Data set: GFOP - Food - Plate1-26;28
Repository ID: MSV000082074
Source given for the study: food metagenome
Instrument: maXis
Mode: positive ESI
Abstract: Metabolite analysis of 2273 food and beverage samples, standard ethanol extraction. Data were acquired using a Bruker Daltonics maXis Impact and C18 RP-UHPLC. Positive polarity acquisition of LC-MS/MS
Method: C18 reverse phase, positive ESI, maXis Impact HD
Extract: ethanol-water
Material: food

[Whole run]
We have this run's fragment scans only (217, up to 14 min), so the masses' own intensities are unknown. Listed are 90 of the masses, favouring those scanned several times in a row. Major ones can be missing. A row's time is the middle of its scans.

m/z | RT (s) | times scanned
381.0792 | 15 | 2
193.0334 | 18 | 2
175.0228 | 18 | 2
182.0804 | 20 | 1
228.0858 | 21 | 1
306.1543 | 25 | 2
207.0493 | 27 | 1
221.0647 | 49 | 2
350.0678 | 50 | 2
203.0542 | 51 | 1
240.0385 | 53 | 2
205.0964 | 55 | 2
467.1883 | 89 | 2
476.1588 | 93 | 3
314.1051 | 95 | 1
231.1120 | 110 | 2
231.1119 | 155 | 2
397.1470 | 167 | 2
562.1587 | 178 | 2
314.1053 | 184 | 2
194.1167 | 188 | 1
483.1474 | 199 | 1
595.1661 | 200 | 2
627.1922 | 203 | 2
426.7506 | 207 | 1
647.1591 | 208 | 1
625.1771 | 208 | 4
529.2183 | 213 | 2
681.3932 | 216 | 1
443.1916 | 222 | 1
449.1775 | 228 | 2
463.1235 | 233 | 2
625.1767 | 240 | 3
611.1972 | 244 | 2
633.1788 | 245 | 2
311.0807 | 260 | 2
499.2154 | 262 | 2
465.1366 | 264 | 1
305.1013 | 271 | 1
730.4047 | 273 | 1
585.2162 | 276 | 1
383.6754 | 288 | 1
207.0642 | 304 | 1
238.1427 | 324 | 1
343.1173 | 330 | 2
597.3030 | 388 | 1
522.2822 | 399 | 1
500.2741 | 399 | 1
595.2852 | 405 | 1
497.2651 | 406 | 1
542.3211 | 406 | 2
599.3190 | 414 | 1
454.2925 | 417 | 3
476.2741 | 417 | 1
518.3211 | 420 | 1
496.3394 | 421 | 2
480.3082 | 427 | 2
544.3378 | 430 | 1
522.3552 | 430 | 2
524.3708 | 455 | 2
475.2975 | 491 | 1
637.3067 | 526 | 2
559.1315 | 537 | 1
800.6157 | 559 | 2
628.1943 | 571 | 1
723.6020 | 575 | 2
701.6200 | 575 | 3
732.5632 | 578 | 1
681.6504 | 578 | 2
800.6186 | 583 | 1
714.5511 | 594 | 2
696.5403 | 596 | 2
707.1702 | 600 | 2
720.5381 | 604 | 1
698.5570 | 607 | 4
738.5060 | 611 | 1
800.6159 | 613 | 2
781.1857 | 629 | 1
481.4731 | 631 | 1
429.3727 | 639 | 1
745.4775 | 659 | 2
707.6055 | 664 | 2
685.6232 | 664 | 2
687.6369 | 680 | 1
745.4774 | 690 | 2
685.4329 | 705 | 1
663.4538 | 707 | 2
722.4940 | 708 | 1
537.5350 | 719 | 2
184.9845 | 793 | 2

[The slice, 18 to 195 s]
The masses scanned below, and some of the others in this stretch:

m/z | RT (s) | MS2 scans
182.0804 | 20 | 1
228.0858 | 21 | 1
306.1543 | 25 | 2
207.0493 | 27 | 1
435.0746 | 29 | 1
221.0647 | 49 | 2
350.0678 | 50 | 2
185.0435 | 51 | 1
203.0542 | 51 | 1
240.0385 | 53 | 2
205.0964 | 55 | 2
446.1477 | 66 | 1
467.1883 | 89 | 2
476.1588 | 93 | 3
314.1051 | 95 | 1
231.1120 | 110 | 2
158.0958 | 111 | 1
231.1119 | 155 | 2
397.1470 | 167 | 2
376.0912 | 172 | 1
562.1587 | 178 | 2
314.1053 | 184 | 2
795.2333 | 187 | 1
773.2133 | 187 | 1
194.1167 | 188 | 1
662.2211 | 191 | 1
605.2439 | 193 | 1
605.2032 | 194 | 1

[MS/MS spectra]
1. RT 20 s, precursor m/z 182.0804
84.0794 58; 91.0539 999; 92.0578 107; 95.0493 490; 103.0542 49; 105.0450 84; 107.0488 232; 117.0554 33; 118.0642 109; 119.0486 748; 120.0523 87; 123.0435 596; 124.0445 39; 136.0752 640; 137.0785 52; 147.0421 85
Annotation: Level 2: Tyrosine | C9H11NO3 | [M+H]+ | NC(Cc1ccc(O)cc1)C(=O)O Isomers are not excluded. Compound class: Organic acids and derivatives > Carboxylic acids and derivatives.
Peak assignments:
91.0539 C7H7+ benzyl/tropylium
95.0493 C6H7O+ (*c1ccc(O)cc1)
103.0542 C8H7+
118.0642 C8H8N+
119.0486 C8H7O+
123.0435 C7H7O2+
136.0752 C8H10NO+ tyrosine immonium

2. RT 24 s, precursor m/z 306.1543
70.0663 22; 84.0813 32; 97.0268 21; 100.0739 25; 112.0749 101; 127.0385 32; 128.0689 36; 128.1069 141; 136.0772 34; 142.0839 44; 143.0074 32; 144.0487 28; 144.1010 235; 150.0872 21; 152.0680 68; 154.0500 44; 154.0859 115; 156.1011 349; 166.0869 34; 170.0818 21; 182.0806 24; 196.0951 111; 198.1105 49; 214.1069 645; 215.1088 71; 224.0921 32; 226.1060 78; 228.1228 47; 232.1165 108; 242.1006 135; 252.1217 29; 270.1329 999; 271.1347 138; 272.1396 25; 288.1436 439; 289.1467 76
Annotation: Likely formula C13H23NO7 ([M+H]+, ion C13H24NO7+). Class: Carboxylic acids and derivatives.
Chance of each structure for C13H23NO7 [M+H]+:
CCOC(=O)C1CCCN1CC(=O)C(O)C(O)C(O)CO (in silico), p=15%
CCOC(=O)C1CCCN1CC1(O)OC(CO)C(O)C1O (in silico), p=3%
CCOC(=O)C1CCCN1CC1(O)OCC(O)C(O)C1O (in silico), p=3%
something else, p=79%
Peak assignments:
112.0749 C6H10NO+
128.1069 C7H14NO+
144.1010 C7H14NO2+
154.0500 C7H8NO3+
154.0859 C8H12NO2+
156.1011 C8H14NO2+
196.0951 C10H14NO3+
198.1105 C10H16NO3+
214.1069 C10H16NO4+
226.1060 C11H16NO4+
228.1228 C11H18NO4+
232.1165 C10H18NO5+
242.1006 C11H16NO5+
270.1329 C13H20NO5+
288.1436 C13H22NO6+

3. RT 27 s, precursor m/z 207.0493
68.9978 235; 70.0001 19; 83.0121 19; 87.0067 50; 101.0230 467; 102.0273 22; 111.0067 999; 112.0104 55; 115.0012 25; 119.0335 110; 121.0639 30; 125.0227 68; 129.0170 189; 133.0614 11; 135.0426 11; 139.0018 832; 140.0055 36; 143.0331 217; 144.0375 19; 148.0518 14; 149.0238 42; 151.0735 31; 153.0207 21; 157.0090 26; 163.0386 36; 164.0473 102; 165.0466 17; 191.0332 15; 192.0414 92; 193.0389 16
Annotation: Likely formula C7H10O7 ([M+H]+, ion C7H11O7+). Class: Carboxylic acids and derivatives.
Chance of each structure for C7H10O7 [M+H]+:
2-hydroxy-2-(2-methoxy-2-oxoethyl)butanedioic acid, COC(=O)CC(O)(CC(=O)O)C(=O)O, p=37%
3-Hydroxy-3-(methoxycarbonyl)pentanedioic acid, COC(=O)C(O)(CC(=O)O)CC(=O)O, p=6%
something else, p=57%
Peak assignments:
68.9978 C3HO2+
87.0067 C3H3O3+
101.0230 C4H5O3+
111.0067 C5H3O3+
119.0335 C4H7O4+
125.0227 C6H5O3+
129.0170 C5H5O4+
143.0331 C6H7O4+

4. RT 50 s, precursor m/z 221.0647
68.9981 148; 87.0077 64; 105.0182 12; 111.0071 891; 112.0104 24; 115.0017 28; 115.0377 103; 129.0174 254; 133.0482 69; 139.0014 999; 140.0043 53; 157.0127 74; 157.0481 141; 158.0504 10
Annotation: Likely formula C8H12O7 ([M+H]+, ion C8H13O7+). Class: Carboxylic acids and derivatives.
Chance of each structure for C8H12O7 [M+H]+:
2-(2-ethoxy-2-oxoethyl)-2-hydroxybutanedioic acid, CCOC(=O)CC(O)(CC(=O)O)C(=O)O, p=40%
Citronensauredimethylester, COC(=O)CC(O)(CC(=O)OC)C(=O)O, p=4%
3-ethoxycarbonyl-3-hydroxypentanedioic acid, CCOC(=O)C(O)(CC(=O)O)CC(=O)O, p=3%
something else, p=53%
Peak assignments:
87.0077 C3H3O3+
111.0071 C5H3O3+
115.0377 C5H7O3+
129.0174 C5H5O4+
133.0482 C5H9O4+
157.0127 C6H5O5+
157.0481 C7H9O4+

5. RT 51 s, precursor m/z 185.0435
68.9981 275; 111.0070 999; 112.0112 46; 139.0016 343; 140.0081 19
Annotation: Comes out with scan 4, and together they fit one molecule, C8H12O7, as [M+H]+ there and [M+H-2H2O]+ here. The ion is then C8H9O5+.
Peak assignments:
111.0070 C5H3O3+

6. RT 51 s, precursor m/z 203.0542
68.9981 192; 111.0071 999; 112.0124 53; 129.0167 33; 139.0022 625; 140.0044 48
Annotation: Appears at about the same time as scan 4, and the two masses fit one molecule, C8H12O7, as [M+H]+ there and [M+H-H2O]+ here. The ion is then C8H11O6+.
Peak assignments:
111.0071 C5H3O3+

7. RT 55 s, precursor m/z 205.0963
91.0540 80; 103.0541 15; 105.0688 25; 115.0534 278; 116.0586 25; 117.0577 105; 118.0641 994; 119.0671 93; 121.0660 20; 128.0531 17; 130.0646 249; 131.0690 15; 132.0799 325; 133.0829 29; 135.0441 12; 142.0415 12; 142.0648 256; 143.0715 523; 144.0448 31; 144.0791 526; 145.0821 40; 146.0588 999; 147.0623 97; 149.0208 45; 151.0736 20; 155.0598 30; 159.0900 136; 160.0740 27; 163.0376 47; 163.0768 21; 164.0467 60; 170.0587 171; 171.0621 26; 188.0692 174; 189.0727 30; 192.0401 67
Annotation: Neutral formula C11H12N2O2 ([M+H]+); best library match Tryptophan, SMILES NC(Cc1c[nH]c2ccccc12)C(=O)O. Compound class: Organoheterocyclic compounds > Indoles and derivatives.
Peak assignments:
91.0540 C7H7+
115.0534 C9H7+
117.0577 C8H7N+•
118.0641 C8H8N+ (*c1c[nH]c2ccccc12)
130.0646 C9H8N+ indolylmethyl (quinolinium)
132.0799 C9H10N+ (*Cc1c[nH]c2ccccc12)
142.0648 C10H8N+
143.0715 C10H9N+•
144.0791 C10H10N+
146.0588 C9H8NO+
159.0900 C10H11N2+ tryptophan immonium
170.0587 C11H8NO+
188.0692 C11H10NO2+

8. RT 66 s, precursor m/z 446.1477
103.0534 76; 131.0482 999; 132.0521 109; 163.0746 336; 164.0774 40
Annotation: Candidate ion formulas, none certain: C21H25N3O6P+ 0.12. Low-mass fragments fit 103.0534 C8H7+.

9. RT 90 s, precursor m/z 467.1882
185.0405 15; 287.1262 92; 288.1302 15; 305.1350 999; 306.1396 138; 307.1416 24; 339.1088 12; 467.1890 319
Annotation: Likely formula C21H32O10 ([M+Na]+, ion C21H32NaO10+).
Peak assignments:
305.1350 C15H22NaO5+
467.1890 C21H32NaO10+ precursor

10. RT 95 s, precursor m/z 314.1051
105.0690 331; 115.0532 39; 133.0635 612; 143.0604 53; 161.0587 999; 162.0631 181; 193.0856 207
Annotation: Composition C14H20NO5S+; not identified further.
Peak assignments:
105.0690 C8H9+
133.0635 C9H9O+
161.0587 C10H9O2+
193.0856 C11H13O3+

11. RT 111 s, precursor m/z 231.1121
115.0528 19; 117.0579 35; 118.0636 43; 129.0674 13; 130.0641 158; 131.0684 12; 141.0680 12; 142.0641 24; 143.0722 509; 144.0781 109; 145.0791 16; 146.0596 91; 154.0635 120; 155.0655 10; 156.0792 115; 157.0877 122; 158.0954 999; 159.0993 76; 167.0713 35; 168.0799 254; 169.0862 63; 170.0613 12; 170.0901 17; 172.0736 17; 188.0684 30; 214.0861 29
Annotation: Tetrahydroharman-3-carboxylic acid, C13H14N2O2, [M+H]+, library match (level 2). SMILES CC1NC(C(=O)O)Cc2c1[nH]c1ccccc21. Class: Alkaloids and derivatives > Harmala alkaloids.
Peak assignments:
118.0636 C8H8N+
130.0641 C9H8N+ indolylmethyl (quinolinium)
142.0641 C10H8N+
143.0722 C10H9N+•
146.0596 C9H8NO+
154.0635 C11H8N+
156.0792 C11H10N+
157.0877 C11H11N+•
158.0954 C11H12N+
168.0799 C12H10N+
214.0861 C13H12NO2+

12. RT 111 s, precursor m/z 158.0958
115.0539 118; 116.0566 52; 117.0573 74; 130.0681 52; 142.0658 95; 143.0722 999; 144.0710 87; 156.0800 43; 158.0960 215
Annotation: Composition C11H12N+; not identified further. May be an in-source fragment.
Peak assignments:
115.0539 C9H7+
143.0722 C10H9N+•
158.0960 C11H12N+ precursor

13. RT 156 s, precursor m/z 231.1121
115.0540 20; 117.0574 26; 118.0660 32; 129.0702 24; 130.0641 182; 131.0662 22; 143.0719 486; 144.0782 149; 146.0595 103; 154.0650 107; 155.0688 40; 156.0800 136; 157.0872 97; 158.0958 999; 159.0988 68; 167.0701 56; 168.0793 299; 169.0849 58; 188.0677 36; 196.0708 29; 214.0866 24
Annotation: [M+H]+ of Tetrahydroharman-3-carboxylic acid (C13H14N2O2); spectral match. CC1NC(C(=O)O)Cc2c1[nH]c1ccccc21. Compound class: Alkaloids and derivatives > Harmala alkaloids.
Peak assignments:
130.0641 C9H8N+ indolylmethyl (quinolinium)
143.0719 C10H9N+•
146.0595 C9H8NO+
154.0650 C11H8N+
156.0800 C11H10N+
158.0958 C11H12N+
168.0793 C12H10N+
214.0866 C13H12NO2+

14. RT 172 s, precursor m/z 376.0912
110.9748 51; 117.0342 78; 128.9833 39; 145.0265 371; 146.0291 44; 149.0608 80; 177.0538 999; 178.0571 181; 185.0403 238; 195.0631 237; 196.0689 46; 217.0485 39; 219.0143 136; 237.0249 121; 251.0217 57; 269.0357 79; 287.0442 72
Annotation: Unassigned.

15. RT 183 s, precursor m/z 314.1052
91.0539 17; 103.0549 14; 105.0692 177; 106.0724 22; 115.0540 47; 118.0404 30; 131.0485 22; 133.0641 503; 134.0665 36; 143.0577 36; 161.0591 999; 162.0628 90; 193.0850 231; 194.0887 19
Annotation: Composition C14H20NO5S+; not identified further.
Peak assignments:
105.0692 C8H9+
115.0540 C9H7+
133.0641 C9H9O+
161.0591 C10H9O2+
193.0850 C11H13O3+

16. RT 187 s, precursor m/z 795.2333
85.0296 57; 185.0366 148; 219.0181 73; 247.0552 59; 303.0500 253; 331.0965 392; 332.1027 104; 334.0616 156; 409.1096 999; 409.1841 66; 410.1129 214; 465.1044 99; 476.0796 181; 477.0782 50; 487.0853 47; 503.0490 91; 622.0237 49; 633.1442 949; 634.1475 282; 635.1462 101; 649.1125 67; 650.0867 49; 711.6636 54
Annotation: Best ion formula, uncertain: C34H44NaO20+. A better scan would help confirm this.
Peak assignments:
247.0552 C11H12NaO5+
303.0500 C15H11O7+
476.0796 C18H20O15+•

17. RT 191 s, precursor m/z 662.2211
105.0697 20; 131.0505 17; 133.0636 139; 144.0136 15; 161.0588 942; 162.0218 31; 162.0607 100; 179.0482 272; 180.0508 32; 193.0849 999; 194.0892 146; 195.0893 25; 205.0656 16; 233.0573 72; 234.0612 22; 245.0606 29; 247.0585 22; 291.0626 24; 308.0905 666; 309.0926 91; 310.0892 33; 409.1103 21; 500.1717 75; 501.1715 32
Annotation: Likely formula C27H39N3O14S ([M+H]+, ion C27H40N3O14S+).
Chance of each structure for C27H39N3O14S [M+H]+:
COc1cc(C=CCSCC(NC(=O)CCC(N)C(=O)O)C(=O)NCC(=O)O)cc(OC)c1OC1OC(CO)C(O)C(O)C1O (in silico), p=21%
something else, p=79%
Peak assignments:
133.0636 C9H9O+
161.0588 C10H9O2+
193.0849 C11H13O3+

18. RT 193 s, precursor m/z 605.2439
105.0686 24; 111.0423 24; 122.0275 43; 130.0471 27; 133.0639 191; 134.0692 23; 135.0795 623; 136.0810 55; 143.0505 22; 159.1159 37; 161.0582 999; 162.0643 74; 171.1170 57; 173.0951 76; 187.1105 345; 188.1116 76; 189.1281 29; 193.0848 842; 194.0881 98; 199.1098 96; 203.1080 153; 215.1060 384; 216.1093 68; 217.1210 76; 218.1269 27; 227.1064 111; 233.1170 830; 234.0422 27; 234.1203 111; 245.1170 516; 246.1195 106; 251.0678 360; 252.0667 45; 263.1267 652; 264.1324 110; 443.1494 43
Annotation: Likely formula C27H40O15 ([M+H]+, ion C27H41O15+). Class: Prenol lipids.
Peak assignments:
133.0639 C9H9O+
135.0795 C9H11O+
161.0582 C10H9O2+
171.1170 C13H15+
173.0951 C12H13O+
187.1105 C13H15O+
193.0848 C11H13O3+
199.1098 C14H15O+
215.1060 C14H15O2+
217.1210 C14H17O2+
227.1064 C15H15O2+
233.1170 C14H17O3+
245.1170 C15H17O3+
251.0678 C16H11O3+
263.1267 C15H19O4+

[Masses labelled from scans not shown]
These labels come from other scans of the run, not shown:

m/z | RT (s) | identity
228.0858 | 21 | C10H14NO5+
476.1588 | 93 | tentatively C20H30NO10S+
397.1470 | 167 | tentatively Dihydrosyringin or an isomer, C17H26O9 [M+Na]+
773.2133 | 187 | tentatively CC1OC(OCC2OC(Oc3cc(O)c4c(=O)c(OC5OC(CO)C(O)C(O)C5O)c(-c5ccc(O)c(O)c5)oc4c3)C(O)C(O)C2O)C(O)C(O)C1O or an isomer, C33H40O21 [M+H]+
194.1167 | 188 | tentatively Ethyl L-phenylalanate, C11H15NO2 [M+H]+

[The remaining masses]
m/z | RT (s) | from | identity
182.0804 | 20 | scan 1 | putatively Tyrosine, C9H11NO3 [M+H]+
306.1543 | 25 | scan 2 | probably C13H23NO7 [M+H]+
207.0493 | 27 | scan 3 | probably C7H10O7 [M+H]+
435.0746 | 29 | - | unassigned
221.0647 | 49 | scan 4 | probably C8H12O7 [M+H]+
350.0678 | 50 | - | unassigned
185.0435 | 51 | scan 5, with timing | probably [M+H-2H2O]+ of the molecule that gives 221.0647 (C8H12O7)
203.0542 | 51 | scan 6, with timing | probably [M+H-H2O]+ of the molecule that gives 221.0647 (C8H12O7)
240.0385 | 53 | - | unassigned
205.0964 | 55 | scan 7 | putatively Tryptophan, C11H12N2O2 [M+H]+
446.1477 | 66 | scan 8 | unassigned
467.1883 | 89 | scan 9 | probably C21H32O10 [M+Na]+
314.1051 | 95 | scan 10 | C14H20NO5S+
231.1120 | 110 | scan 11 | putatively Tetrahydroharman-3-carboxylic acid, C13H14N2O2 [M+H]+
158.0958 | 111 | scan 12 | C11H12N+
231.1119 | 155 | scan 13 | putatively Tetrahydroharman-3-carboxylic acid, C13H14N2O2 [M+H]+
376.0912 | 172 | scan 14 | unassigned
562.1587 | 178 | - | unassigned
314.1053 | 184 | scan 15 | C14H20NO5S+
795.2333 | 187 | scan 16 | tentatively C34H44NaO20+
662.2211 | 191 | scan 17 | probably C27H39N3O14S [M+H]+
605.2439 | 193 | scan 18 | probably C27H40O15 [M+H]+
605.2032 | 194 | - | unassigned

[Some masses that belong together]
- At 49 s, 3 masses probably come from one molecule, C8H12O7: 221.0647 [M+H]+, 203.0542 [M+H-H2O]+ and 185.0435 [M+H-2H2O]+.